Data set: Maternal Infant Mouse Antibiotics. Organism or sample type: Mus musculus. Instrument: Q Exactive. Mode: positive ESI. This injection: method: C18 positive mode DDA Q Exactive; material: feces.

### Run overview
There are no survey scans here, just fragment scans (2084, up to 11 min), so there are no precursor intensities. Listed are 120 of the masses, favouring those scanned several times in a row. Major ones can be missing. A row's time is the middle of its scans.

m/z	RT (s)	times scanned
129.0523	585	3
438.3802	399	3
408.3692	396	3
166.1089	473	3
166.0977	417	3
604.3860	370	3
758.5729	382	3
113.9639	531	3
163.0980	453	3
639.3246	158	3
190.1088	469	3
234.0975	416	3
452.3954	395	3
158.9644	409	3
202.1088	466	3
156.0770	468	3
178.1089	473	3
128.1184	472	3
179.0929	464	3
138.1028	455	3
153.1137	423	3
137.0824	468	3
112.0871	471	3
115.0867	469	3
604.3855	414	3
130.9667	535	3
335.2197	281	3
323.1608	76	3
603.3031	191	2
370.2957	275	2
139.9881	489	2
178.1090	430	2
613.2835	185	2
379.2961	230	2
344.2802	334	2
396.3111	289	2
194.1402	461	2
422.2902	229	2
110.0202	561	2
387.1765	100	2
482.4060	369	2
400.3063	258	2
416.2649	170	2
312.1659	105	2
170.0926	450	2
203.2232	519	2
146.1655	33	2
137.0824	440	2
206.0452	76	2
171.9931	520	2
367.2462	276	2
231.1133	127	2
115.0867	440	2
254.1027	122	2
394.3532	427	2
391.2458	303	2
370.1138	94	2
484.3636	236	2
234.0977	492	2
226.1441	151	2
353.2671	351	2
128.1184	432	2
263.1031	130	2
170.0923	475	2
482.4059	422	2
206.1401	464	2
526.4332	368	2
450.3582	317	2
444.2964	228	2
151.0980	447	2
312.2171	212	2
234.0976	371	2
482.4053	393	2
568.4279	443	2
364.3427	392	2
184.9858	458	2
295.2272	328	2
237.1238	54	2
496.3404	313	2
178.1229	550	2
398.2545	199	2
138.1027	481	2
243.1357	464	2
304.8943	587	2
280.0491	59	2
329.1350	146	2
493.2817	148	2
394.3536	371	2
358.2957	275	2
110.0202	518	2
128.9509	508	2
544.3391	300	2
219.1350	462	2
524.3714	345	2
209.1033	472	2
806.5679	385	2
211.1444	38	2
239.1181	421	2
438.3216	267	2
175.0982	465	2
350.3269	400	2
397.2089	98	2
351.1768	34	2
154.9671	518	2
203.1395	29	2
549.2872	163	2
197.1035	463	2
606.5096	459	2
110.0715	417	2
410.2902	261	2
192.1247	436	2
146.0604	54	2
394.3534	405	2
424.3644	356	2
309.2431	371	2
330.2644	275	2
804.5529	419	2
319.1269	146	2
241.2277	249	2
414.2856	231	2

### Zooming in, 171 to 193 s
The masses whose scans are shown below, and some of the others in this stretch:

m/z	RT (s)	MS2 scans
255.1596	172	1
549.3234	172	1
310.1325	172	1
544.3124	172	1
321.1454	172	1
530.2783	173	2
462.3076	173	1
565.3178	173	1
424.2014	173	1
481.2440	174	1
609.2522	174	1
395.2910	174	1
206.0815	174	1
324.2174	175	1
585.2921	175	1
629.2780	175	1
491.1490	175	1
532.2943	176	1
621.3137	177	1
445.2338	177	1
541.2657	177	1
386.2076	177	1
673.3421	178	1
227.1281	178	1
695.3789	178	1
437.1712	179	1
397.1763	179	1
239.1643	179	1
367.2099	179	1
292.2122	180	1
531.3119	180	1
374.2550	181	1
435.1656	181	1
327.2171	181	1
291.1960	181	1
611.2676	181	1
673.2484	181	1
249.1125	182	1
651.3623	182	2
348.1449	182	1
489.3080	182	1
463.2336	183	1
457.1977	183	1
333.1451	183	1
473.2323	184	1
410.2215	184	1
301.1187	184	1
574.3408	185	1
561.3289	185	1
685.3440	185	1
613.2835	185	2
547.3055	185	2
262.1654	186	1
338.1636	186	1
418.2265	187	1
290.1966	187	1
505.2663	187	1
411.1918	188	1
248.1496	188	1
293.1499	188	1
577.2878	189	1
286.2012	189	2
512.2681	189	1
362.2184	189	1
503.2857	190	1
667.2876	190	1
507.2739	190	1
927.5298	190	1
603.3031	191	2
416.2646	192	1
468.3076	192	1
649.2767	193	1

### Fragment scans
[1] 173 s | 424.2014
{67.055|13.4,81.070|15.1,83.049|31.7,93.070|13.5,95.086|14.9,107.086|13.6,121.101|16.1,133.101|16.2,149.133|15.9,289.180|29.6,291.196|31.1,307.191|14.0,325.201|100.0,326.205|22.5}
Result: By mass alone: 149.133 C11H17+, 133.101 C10H13+, 121.101 C9H13+, 107.086 C8H11+, 95.086 C7H11+, 93.070 C7H9+, 83.049 C5H7O+, 81.070 C6H9+, 67.055 C5H7+. No confident formula. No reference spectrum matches.

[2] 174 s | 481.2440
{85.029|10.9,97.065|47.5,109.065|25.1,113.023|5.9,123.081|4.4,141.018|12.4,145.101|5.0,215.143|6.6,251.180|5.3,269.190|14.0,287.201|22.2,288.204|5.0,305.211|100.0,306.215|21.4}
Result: Ion C25H37O9+, likely [M+H]+ of C25H36O9; structure open. Confidence 0.97.
Peaks: m/z 85.029 C4H5O2+ | m/z 97.065 C6H9O+ | m/z 109.065 C7H9O+ | m/z 113.023 C5H5O3+ | m/z 123.081 C8H11O+ | m/z 141.018 C6H5O4+ | m/z 145.101 C11H13+ | m/z 215.143 C15H19O+ | m/z 251.180 C19H23+ | m/z 269.190 C19H25O+ | m/z 287.201 C19H27O2+ | m/z 305.211 C19H29O3+

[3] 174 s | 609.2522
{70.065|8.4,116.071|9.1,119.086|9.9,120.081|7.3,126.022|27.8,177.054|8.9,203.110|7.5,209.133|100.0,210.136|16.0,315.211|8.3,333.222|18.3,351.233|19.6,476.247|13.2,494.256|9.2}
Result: Ion C26H45N2O10S2+, likely [M+NH4]+ of C26H41NO10S2; structure open. Confidence 0.89. Likely class: Steroids and steroid derivatives.
Peaks: m/z 70.065 C4H8N+ | m/z 116.071 C5H10NO2+ | m/z 119.086 C9H11+ | m/z 120.081 C8H10N+ | m/z 126.022 C2H8NO3S+ | m/z 177.054 C10H9O3+ | m/z 203.110 C10H19O2S+ | m/z 333.222 C24H29O+

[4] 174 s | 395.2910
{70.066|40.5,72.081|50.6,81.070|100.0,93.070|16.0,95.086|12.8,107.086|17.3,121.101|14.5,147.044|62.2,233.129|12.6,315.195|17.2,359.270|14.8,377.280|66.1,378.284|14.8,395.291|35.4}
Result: Ion C22H39N2O4+, likely [M+H]+ of C22H38N2O4; structure open. Confidence 0.80.
Peaks: m/z 70.066 C4H8N+ | m/z 72.081 C4H10N+ | m/z 81.070 C6H9+ | m/z 93.070 C7H9+ | m/z 95.086 C7H11+ | m/z 107.086 C8H11+ | m/z 121.101 C9H13+ | m/z 147.044 C9H7O2+ | m/z 359.270 C22H35N2O2+ (loss of 2 H2O) | m/z 377.280 C22H37N2O3+ (loss of H2O) | m/z 395.291 C22H39N2O4+ precursor

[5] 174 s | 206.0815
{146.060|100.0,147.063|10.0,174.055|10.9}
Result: Ion C11H12NO3+, likely [M+H]+ of C11H11NO3; structure open. Confidence 0.98.
Peaks: m/z 146.060 C9H8NO+ (loss of C2H4O2) | m/z 174.055 C10H8NO2+ (loss of CH4O)
Candidates for C11H11NO3 [M+H]+, with the chance of each: Methyl oxindole-3-acetate, COC(=O)CC1C(=O)Nc2ccccc21, p=0.40 | none of these, p=0.60

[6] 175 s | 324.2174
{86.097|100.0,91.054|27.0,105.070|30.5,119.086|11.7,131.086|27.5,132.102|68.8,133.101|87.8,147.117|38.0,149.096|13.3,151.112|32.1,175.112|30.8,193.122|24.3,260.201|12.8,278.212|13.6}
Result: Level 3: C18H29NO4 | [M+H]+ | JA-L-Ile or isomer | CCC=CCC1C(=O)CCC1CC(=O)NC(C(=O)O)C(C)CC. Class: Carboxylic acids and derivatives.
Peaks: m/z 86.097 C5H12N+ | m/z 91.054 C7H7+ | m/z 105.070 C8H9+ | m/z 119.086 C9H11+ | m/z 131.086 C10H11+ | m/z 132.102 C6H14NO2+ | m/z 133.101 C10H13+ | m/z 147.117 C11H15+ | m/z 149.096 C10H13O+ | m/z 151.112 C10H15O+ | m/z 175.112 C12H15O+ | m/z 193.122 C12H17O2+ | m/z 260.201 C17H26NO+ (loss of CH2O2 + H2O) | m/z 278.212 C17H28NO2+ (loss of CH2O2)

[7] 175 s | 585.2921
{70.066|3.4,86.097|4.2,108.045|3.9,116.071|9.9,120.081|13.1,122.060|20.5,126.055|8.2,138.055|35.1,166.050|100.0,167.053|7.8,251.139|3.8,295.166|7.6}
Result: Ion formula probably C30H41N4O8+. Another ion of the same compound would help confirm this. Confidence 0.57.
Peaks: m/z 86.097 C5H12N+ | m/z 116.071 C5H10NO2+ | m/z 120.081 C8H10N+ | m/z 122.060 C7H8NO+ | m/z 126.055 C6H8NO2+ | m/z 138.055 C7H8NO2+ | m/z 166.050 C8H8NO3+ | m/z 295.166 C15H23N2O4+

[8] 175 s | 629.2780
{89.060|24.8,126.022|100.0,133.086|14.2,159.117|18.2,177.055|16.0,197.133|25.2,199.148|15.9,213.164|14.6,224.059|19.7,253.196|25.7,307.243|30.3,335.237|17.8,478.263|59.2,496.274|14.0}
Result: Ion C26H49N2O11S2+, likely [M+NH4]+ of C26H45NO11S2; structure open. Confidence 0.85. Likely class: Steroids and steroid derivatives.
Peaks: m/z 89.060 C4H9O2+ | m/z 126.022 C2H8NO3S+ | m/z 133.086 C6H13O3+ | m/z 159.117 C12H15+ | m/z 177.055 C10H9O3+ | m/z 197.133 C15H17+ | m/z 199.148 C15H19+ | m/z 213.164 C16H21+ | m/z 224.059 C7H14NO5S+ | m/z 253.196 C19H25+

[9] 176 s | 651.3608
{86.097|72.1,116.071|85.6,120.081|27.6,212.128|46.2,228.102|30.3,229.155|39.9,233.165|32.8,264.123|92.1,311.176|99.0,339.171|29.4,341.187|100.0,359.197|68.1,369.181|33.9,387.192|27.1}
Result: Ion formula probably C32H51N4O10+. Confidence 0.64.
Peaks: m/z 86.097 C5H12N+ | m/z 116.071 C5H10NO2+ | m/z 120.081 C8H10N+ | m/z 212.128 C11H18NO3+ | m/z 228.102 C14H14NO2+ | m/z 229.155 C11H21N2O3+ | m/z 233.165 C14H21N2O+ | m/z 264.123 C14H18NO4+ | m/z 311.176 C19H23N2O2+ | m/z 339.171 C20H23N2O3+ | m/z 341.187 C20H25N2O3+ | m/z 359.197 C20H27N2O4+ | m/z 369.181 C21H25N2O4+ | m/z 387.192 C21H27N2O5+

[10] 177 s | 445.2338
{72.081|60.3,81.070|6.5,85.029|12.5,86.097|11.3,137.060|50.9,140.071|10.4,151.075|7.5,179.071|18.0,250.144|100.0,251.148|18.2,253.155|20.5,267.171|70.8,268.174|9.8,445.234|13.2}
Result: Tentatively JBIR-94, COc1cc(CCC(=O)NCCCCNC(=O)CCc2ccc(O)c(OC)c2)ccc1O or a related isomer (C24H32N2O6, [M+H]+). Confidence 0.50.
Peaks: m/z 72.081 C4H10N+ | m/z 81.070 C6H9+ | m/z 85.029 C4H5O2+ | m/z 86.097 C5H12N+ | m/z 137.060 C8H9O2+ | m/z 140.071 C7H10NO2+ | m/z 151.075 C9H11O2+ | m/z 179.071 C10H11O3+ | m/z 250.144 C14H20NO3+ | m/z 253.155 C13H21N2O3+ | m/z 267.171 C14H23N2O3+ | m/z 445.234 C24H33N2O6+ precursor
Candidates for C24H32N2O6 [M+H]+, with the chance of each: JBIR-94, COc1cc(CCC(=O)NCCCCNC(=O)CCc2ccc(O)c(OC)c2)ccc1O, p=0.21 | COc1ccc(CCC(=O)NCCCCNC(=O)CCc2ccc(OC)c(O)c2)cc1O (in silico), p=0.04 | none of these, p=0.75

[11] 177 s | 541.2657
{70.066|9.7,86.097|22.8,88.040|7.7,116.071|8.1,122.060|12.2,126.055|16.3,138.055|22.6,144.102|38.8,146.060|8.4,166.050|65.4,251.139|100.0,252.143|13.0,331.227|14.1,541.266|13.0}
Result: By mass alone: 144.102 C7H14NO2+, 138.055 C7H8NO2+, 126.055 C6H8NO2+, 122.060 C7H8NO+, 116.071 C5H10NO2+, 88.040 C3H6NO2+, 86.097 C5H12N+, 70.066 C4H8N+. No confident formula. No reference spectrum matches.

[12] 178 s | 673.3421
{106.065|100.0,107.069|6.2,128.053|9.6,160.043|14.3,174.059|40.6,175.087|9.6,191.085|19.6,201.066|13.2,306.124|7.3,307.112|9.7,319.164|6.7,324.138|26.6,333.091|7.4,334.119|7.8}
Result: Ion C32H50N4NaO10+, likely [M+Na]+ of C32H50N4O10; structure open. Another ion of the same compound would help confirm this. Confidence 0.77.
Peaks: m/z 106.065 C7H8N+ | m/z 175.087 C10H11N2O+ | m/z 191.085 C15H11+ | m/z 201.066 C11H9N2O2+ | m/z 306.124 C18H16N3O2+ | m/z 319.164 C15H24N2NaO4+ | m/z 334.119 C19H16N3O3+

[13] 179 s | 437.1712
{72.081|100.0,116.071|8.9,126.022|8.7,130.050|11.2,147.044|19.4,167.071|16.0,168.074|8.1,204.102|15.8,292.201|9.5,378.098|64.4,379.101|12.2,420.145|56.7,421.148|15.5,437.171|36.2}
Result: Ion formula probably C24H25N2O6+. A better scan would help confirm this. Confidence 0.78.
Peaks: m/z 72.081 C4H10N+ | m/z 116.071 C5H10NO2+ | m/z 130.050 C5H8NO3+ | m/z 147.044 C9H7O2+ | m/z 167.071 C9H11O3+ | m/z 204.102 C12H14NO2+ | m/z 378.098 C21H16NO6+ (loss of C3H9N) | m/z 420.145 C24H22NO6+ (loss of NH3) | m/z 437.171 C24H25N2O6+ precursor

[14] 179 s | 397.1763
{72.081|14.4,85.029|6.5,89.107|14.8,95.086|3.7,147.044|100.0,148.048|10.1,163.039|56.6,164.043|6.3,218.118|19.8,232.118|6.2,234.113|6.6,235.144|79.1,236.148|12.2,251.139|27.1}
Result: Likely O=C(C=Cc1ccc(O)cc1)NCCCCNC(=O)C=Cc1ccc(O)c(O)c1 (C22H24N2O5, [M+H]+). Confidence 0.74. Likely class: Cinnamic acids and derivatives.
Peaks: m/z 72.081 C4H10N+ | m/z 85.029 C4H5O2+ | m/z 89.107 C4H13N2+ | m/z 147.044 C9H7O2+ coumaroyl acylium | m/z 163.039 C9H7O3+ caffeoyl acylium | m/z 218.118 C13H16NO2+ (piece *CCCCNC(=O)C=Cc1ccc(O)cc1) | m/z 232.118 C10H18NO5+ | m/z 234.113 C13H16NO3+ (piece *CCCCNC(=O)C=Cc1ccc(O)c(O)c1) | m/z 235.144 C13H19N2O2+ (piece *NCCCCNC(=O)C=Cc1ccc(O)cc1) | m/z 251.139 C13H19N2O3+ (piece *NCCCCNC(=O)C=Cc1ccc(O)c(O)c1)
Candidates for C22H24N2O5 [M+H]+, with the chance of each: O=C(C=Cc1ccc(O)cc1)NCCCCNC(=O)C=Cc1ccc(O)c(O)c1, p=0.74 | none of these, p=0.26

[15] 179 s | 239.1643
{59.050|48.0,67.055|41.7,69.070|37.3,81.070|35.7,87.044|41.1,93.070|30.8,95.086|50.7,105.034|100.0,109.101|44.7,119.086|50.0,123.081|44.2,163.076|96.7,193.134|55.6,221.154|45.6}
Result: Ion C14H23O3+, likely [M+H]+ of C14H22O3; structure open. Confidence 0.87.
Peaks: m/z 59.050 C3H7O+ | m/z 67.055 C5H7+ | m/z 69.070 C5H9+ | m/z 81.070 C6H9+ | m/z 87.044 C4H7O2+ | m/z 93.070 C7H9+ | m/z 95.086 C7H11+ | m/z 105.034 C7H5O+ | m/z 109.101 C8H13+ | m/z 119.086 C9H11+ | m/z 123.081 C8H11O+ | m/z 221.154 C14H21O2+ (loss of H2O)

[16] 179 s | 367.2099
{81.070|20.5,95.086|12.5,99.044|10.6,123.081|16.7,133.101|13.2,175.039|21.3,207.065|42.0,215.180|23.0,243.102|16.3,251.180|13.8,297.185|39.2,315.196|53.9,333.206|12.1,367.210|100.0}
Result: The ion is C18H32NaO6+. Another ion of the same compound would help confirm this.

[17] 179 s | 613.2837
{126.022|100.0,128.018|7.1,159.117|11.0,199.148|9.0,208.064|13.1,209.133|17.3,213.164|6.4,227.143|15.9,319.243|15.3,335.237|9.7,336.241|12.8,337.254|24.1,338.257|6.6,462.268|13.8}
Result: Ion C26H49N2O10S2+, likely [M+NH4]+ of C26H45NO10S2; structure open. Confidence 0.90.
Peaks: m/z 126.022 C2H8NO3S+ | m/z 159.117 C12H15+ | m/z 199.148 C15H19+ | m/z 208.064 C7H14NO4S+ | m/z 213.164 C16H21+ | m/z 227.143 C16H19O+ | m/z 336.241 C19H32N2O3+• | m/z 337.254 C24H33O+
Candidates for C26H45NO10S2 [M+NH4]+, with the chance of each: CC(CCC(=O)NCCS(=O)(=O)O)C1CCC2C3C(OS(=O)(=O)O)C(O)C4CC(O)CCC4(C)C3CCC12C, p=0.14 | none of these, p=0.86

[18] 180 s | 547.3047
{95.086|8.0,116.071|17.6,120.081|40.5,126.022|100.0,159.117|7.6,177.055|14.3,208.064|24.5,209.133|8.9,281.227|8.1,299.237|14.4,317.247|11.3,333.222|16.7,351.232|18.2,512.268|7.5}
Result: Ion formula probably C26H47N2O8S+. Confidence 0.54.
Peaks: m/z 95.086 C7H11+ | m/z 116.071 C5H10NO2+ | m/z 120.081 C8H10N+ | m/z 126.022 C2H8NO3S+ | m/z 159.117 C12H15+ | m/z 177.055 C10H9O3+ | m/z 208.064 C7H14NO4S+ | m/z 281.227 C21H29+ | m/z 299.237 C21H31O+ | m/z 317.247 C21H33O2+ | m/z 512.268 C26H42NO7S+ (loss of H2O + NH3)
Candidates for C26H43NO8S [M+NH4]+, with the chance of each: CC(C=CC(=O)NCCS(=O)(=O)O)C1CCC2C3C(O)C(O)C4CC(O)CCC4(C)C3CC(O)C12C, p=0.14 | none of these, p=0.86

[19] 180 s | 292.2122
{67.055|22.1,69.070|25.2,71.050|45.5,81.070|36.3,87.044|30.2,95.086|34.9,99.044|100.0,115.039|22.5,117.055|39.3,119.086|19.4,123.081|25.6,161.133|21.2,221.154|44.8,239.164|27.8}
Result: Tentatively the lipid FA 14:1;O3 (C14H26O5, [M+NH4]+). Confidence 0.71.
Peaks: m/z 67.055 C5H7+ | m/z 69.070 C5H9+ | m/z 71.050 C4H7O+ | m/z 81.070 C6H9+ | m/z 87.044 C4H7O2+ | m/z 95.086 C7H11+ | m/z 99.044 C5H7O2+ | m/z 115.039 C5H7O3+ | m/z 117.055 C5H9O3+ | m/z 119.086 C9H11+ | m/z 123.081 C8H11O+ | m/z 161.133 C12H17+ | m/z 221.154 C14H21O2+ | m/z 239.164 C14H23O3+ (loss of 2 H2O + NH3)

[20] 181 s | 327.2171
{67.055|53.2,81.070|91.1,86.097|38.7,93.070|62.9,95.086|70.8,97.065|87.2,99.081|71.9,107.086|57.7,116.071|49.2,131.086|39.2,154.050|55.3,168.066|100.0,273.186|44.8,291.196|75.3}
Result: Precursor loses 2 H2O to 291.196, 3 H2O to 273.186. By mass alone: 116.071 C5H10NO2+, 107.086 C8H11+, 99.081 C6H11O+, 97.065 C6H9O+, 95.086 C7H11+, 93.070 C7H9+, 86.097 C5H12N+, 81.070 C6H9+, 67.055 C5H7+. No confident formula. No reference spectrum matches.

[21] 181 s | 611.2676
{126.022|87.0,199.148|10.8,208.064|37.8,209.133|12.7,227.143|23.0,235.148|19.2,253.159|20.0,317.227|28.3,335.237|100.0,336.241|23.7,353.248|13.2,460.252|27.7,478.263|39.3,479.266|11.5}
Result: Ion C26H47N2O10S2+, likely [M+NH4]+ of C26H43NO10S2; structure open. Confidence 0.83. Likely class: Steroids and steroid derivatives.
Peaks: m/z 126.022 C2H8NO3S+ | m/z 199.148 C15H19+ | m/z 208.064 C7H14NO4S+ | m/z 227.143 C16H19O+

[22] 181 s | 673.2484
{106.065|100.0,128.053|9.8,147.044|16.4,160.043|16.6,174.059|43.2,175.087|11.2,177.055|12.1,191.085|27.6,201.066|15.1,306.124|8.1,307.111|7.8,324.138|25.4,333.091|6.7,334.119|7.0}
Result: Tentatively CC1(C)SC(CNC(=O)C(NC(=O)C(NC(=O)C(N)c2ccccc2)C2NC(C(=O)O)C(C)(C)S2)c2ccccc2)NC1C(=O)O or a related isomer (C31H40N6O7S2, [M+H]+). Confidence 0.52. Likely class: Carboxylic acids and derivatives.
Peaks: m/z 106.065 C7H8N+ | m/z 128.053 C6H10NS+ | m/z 160.043 C6H10NO2S+ | m/z 174.059 C7H12NO2S+ | m/z 175.087 C10H11N2O+ | m/z 307.111 C15H19N2O3S+
Candidates for C31H40N6O7S2 [M+H]+, with the chance of each: CC1(C)SC(CNC(=O)C(NC(=O)C(NC(=O)C(N)c2ccccc2)C2NC(C(=O)O)C(C)(C)S2)c2ccccc2)NC1C(=O)O, p=0.41 | none of these, p=0.59

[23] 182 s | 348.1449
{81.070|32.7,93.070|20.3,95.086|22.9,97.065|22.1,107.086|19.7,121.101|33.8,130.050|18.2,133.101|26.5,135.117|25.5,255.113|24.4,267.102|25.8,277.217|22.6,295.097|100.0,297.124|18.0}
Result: Ion formula probably C18H22NO6+. Confidence 0.80.
Peaks: m/z 81.070 C6H9+ | m/z 93.070 C7H9+ | m/z 95.086 C7H11+ | m/z 97.065 C6H9O+ | m/z 107.086 C8H11+ | m/z 121.101 C9H13+ | m/z 130.050 C5H8NO3+ | m/z 133.101 C10H13+ | m/z 135.117 C10H15+ | m/z 267.102 C17H15O3+ | m/z 295.097 C18H15O4+ (loss of 2 H2O + NH3)

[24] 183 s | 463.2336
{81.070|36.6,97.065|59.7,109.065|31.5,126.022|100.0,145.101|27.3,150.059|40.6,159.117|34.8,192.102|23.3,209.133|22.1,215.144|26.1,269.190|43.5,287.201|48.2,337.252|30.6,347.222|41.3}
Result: Precursor loses C6H8O6 to 287.201. By mass alone: 159.117 C12H15+, 145.101 C11H13+, 109.065 C7H9O+, 97.065 C6H9O+, 81.070 C6H9+. No confident formula. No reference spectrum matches.

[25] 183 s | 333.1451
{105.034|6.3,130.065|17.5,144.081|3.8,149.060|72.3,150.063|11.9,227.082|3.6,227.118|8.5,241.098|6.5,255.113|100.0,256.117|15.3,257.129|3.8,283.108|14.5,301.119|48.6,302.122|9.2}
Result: Ion C17H21N2O5+, likely [M+H]+ of C17H20N2O5; structure open. A better scan would help confirm this. Confidence 0.90.
Peaks: m/z 105.034 C7H5O+ | m/z 130.065 C9H8N+ | m/z 149.060 C9H9O2+ | m/z 227.118 C14H15N2O+ | m/z 241.098 C14H13N2O2+ (loss of C3H8O3) | m/z 255.113 C15H15N2O2+ (loss of C2H6O3) | m/z 283.108 C16H15N2O3+ | m/z 301.119 C16H17N2O4+ (loss of CH4O)

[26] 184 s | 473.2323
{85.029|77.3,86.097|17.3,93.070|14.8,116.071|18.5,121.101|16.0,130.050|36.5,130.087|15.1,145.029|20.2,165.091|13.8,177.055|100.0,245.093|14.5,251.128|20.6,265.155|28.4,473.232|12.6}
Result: Ion formula probably C22H37N2O7S+. A better scan would help confirm this. Confidence 0.76.
Peaks: m/z 85.029 C4H5O2+ | m/z 86.097 C5H12N+ | m/z 93.070 C7H9+ | m/z 116.071 C5H10NO2+ | m/z 121.101 C9H13+ | m/z 130.050 C5H8NO3+ | m/z 130.087 C6H12NO2+ | m/z 145.029 C9H5O2+ | m/z 165.091 C10H13O2+ | m/z 177.055 C10H9O3+ | m/z 245.093 C13H13N2O3+ | m/z 251.128 C14H19O4+ | m/z 265.155 C14H21N2O3+ | m/z 473.232 C22H37N2O7S+ precursor

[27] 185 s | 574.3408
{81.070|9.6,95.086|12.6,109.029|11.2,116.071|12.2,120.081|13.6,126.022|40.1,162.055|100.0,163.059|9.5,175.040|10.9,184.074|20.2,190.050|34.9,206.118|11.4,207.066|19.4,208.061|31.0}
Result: Ion formula probably C29H52NO8S+. A better scan would help confirm this. Confidence 0.78.
Peaks: m/z 81.070 C6H9+ | m/z 95.086 C7H11+ | m/z 109.029 C6H5O2+ | m/z 116.071 C5H10NO2+ | m/z 120.081 C8H10N+ | m/z 126.022 C2H8NO3S+ | m/z 162.055 C9H8NO2+ | m/z 175.040 C10H7O3+ | m/z 190.050 C10H8NO3+ | m/z 206.118 C12H16NO2+ | m/z 207.066 C11H11O4+ | m/z 208.061 C10H10NO4+
Candidates for C29H51NO8S [M+H]+, with the chance of each: CC(CCCC(C)C1CC(O)C2C3CC(O)C4(O)CC(O)CCC4(C)C3CCC12C)C(=O)NCCS(=O)(=O)O, p=0.07 | CC(CCC(O)C(C)C(=O)NCCS(=O)(=O)O)C1CCC2C3C(O)CC4CC(O)CCC4(C)C3CC(O)C12C, p=0.03 | none of these, p=0.90

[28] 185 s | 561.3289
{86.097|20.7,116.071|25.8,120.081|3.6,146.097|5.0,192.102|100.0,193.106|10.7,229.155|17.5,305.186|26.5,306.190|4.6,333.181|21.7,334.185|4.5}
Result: Ion formula probably C29H45N4O7+. Confidence 0.62.
Peaks: m/z 86.097 C5H12N+ | m/z 116.071 C5H10NO2+ | m/z 146.097 C10H12N+ | m/z 192.102 C11H14NO2+ | m/z 229.155 C11H21N2O3+ | m/z 305.186 C17H25N2O3+ | m/z 333.181 C18H25N2O4+

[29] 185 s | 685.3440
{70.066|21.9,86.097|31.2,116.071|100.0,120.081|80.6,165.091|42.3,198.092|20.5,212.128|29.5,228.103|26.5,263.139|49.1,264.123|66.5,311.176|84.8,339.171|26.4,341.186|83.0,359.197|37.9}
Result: Ion formula probably C35H49N4O10+. Confidence 0.52.
Peaks: m/z 70.066 C4H8N+ | m/z 86.097 C5H12N+ | m/z 116.071 C5H10NO2+ | m/z 120.081 C8H10N+ | m/z 165.091 C10H13O2+ | m/z 198.092 C13H12NO+ | m/z 212.128 C11H18NO3+ | m/z 228.103 C14H14NO2+ | m/z 263.139 C14H19N2O3+ | m/z 264.123 C14H18NO4+ | m/z 311.176 C19H23N2O2+ | m/z 339.171 C20H23N2O3+ | m/z 341.186 C20H25N2O3+ | m/z 359.197 C20H27N2O4+

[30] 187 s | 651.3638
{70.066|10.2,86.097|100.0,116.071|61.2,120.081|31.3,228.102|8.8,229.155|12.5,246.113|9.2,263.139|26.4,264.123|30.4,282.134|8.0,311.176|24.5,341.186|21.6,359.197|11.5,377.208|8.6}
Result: Comes out with scan 12, and together they fit one molecule, C32H50N4O10, as [M+Na]+ there and [M+H]+ here. From this scan alone: By mass alone: 120.081 C8H10N+, 116.071 C5H10NO2+, 86.097 C5H12N+, 70.066 C4H8N+. No confident formula. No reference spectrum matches.

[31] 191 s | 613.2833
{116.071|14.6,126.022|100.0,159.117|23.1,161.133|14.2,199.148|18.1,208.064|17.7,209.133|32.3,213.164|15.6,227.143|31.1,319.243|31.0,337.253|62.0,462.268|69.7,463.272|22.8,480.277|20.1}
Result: Ion C26H49N2O10S2+, likely [M+NH4]+ of C26H45NO10S2; structure open. Confidence 0.89. Likely class: Steroids and steroid derivatives.
Peaks: m/z 116.071 C5H10NO2+ | m/z 126.022 C2H8NO3S+ | m/z 159.117 C12H15+ | m/z 161.133 C12H17+ | m/z 199.148 C15H19+ | m/z 208.064 C7H14NO4S+ | m/z 213.164 C16H21+ | m/z 227.143 C16H19O+
Candidates for C26H45NO10S2 [M+NH4]+, with the chance of each: CC(CCC(=O)NCCS(=O)(=O)O)C1CCC2C3C(OS(=O)(=O)O)C(O)C4CC(O)CCC4(C)C3CCC12C, p=0.14 | none of these, p=0.86

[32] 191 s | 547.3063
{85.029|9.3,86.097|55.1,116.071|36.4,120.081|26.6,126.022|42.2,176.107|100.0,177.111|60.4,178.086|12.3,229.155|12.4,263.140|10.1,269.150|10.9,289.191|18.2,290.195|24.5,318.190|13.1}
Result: Ion C26H47N2O8S+, likely [M+NH4]+ of C26H43NO8S; structure open. A better scan would help confirm this. Confidence 0.72.
Peaks: m/z 85.029 C4H5O2+ | m/z 86.097 C5H12N+ | m/z 116.071 C5H10NO2+ | m/z 120.081 C8H10N+ | m/z 126.022 C2H8NO3S+ | m/z 176.107 C11H14NO+ | m/z 178.086 C10H12NO2+ | m/z 229.155 C11H21N2O3+ | m/z 263.140 C14H19N2O3+ | m/z 269.150 C13H21N2O4+ | m/z 289.191 C17H25N2O2+ | m/z 290.195 C18H28NS+

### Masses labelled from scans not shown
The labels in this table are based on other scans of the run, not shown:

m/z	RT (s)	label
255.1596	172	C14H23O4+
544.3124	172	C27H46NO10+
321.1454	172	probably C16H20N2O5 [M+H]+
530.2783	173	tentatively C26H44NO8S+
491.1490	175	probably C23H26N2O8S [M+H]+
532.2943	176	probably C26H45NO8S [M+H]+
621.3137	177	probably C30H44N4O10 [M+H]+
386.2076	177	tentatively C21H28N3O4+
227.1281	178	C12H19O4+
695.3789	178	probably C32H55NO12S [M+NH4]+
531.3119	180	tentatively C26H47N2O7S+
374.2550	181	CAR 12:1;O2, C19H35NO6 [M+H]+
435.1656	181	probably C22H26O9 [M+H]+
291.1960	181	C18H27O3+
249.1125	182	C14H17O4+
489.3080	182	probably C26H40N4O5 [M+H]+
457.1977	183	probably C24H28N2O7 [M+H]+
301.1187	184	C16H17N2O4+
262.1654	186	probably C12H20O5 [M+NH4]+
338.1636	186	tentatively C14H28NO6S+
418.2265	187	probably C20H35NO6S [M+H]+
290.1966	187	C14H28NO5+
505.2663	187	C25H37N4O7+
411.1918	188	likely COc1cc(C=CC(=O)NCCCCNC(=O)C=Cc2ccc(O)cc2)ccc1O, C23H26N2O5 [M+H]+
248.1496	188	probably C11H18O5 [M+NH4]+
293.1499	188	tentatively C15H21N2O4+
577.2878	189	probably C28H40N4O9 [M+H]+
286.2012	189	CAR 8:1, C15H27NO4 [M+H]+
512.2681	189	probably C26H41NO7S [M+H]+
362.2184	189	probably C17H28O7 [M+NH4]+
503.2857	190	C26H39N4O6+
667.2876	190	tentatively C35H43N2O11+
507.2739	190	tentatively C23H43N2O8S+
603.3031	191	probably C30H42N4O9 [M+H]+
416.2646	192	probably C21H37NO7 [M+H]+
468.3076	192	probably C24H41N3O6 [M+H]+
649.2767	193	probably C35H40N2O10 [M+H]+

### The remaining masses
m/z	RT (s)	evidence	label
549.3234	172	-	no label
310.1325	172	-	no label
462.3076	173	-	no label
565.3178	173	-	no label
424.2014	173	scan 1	no label
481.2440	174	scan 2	probably C25H36O9 [M+H]+
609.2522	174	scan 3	probably C26H41NO10S2 [M+NH4]+
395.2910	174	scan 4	probably C22H38N2O4 [M+H]+
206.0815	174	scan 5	probably C11H11NO3 [M+H]+
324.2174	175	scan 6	tentatively JA-L-Ile or an isomer, C18H29NO4 [M+H]+
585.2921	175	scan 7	tentatively C30H41N4O8+
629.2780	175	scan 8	probably C26H45NO11S2 [M+NH4]+
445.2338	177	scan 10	tentatively JBIR-94 or an isomer, C24H32N2O6 [M+H]+
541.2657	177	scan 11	no label
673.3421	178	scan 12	probably C32H50N4O10 [M+Na]+
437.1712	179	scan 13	tentatively C24H25N2O6+
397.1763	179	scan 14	likely O=C(C=Cc1ccc(O)cc1)NCCCCNC(=O)C=Cc1ccc(O)c(O)c1, C22H24N2O5 [M+H]+
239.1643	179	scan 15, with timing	probably [M+H-2H2O]+ of the molecule that gives 292.2122 (tentatively FA 14:1;O3)
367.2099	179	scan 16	probably C18H32NaO6+
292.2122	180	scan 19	tentatively FA 14:1;O3, C14H26O5 [M+NH4]+
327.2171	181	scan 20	no label
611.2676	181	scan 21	probably C26H43NO10S2 [M+NH4]+
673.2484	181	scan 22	tentatively CC1(C)SC(CNC(=O)C(NC(=O)C(NC(=O)C(N)c2ccccc2)C2NC(C(=O)O)C(C)(C)S2)c2ccccc2)NC1C(=O)O or an isomer, C31H40N6O7S2 [M+H]+
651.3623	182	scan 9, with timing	probably [M+H]+ of the molecule that gives 673.3421 (C32H50N4O10)
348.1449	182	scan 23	tentatively C18H22NO6+
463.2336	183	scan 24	no label
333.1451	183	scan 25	probably C17H20N2O5 [M+H]+
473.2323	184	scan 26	tentatively C22H37N2O7S+
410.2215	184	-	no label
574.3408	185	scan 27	tentatively C29H52NO8S+
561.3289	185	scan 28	tentatively C29H45N4O7+
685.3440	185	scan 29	tentatively C35H49N4O10+
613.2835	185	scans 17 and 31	probably C26H45NO10S2 [M+NH4]+
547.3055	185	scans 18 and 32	probably C26H43NO8S [M+NH4]+
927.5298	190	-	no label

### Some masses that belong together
- At 178 s, 2 masses probably come from one molecule, C32H50N4O10: 673.3421 [M+Na]+ and 651.3623 [M+H]+.
- At 180 s, 2 masses probably come from one molecule, tentatively FA 14:1;O3 (C14H26O5): 292.2122 [M+NH4]+ and 239.1643 [M+H-2H2O]+.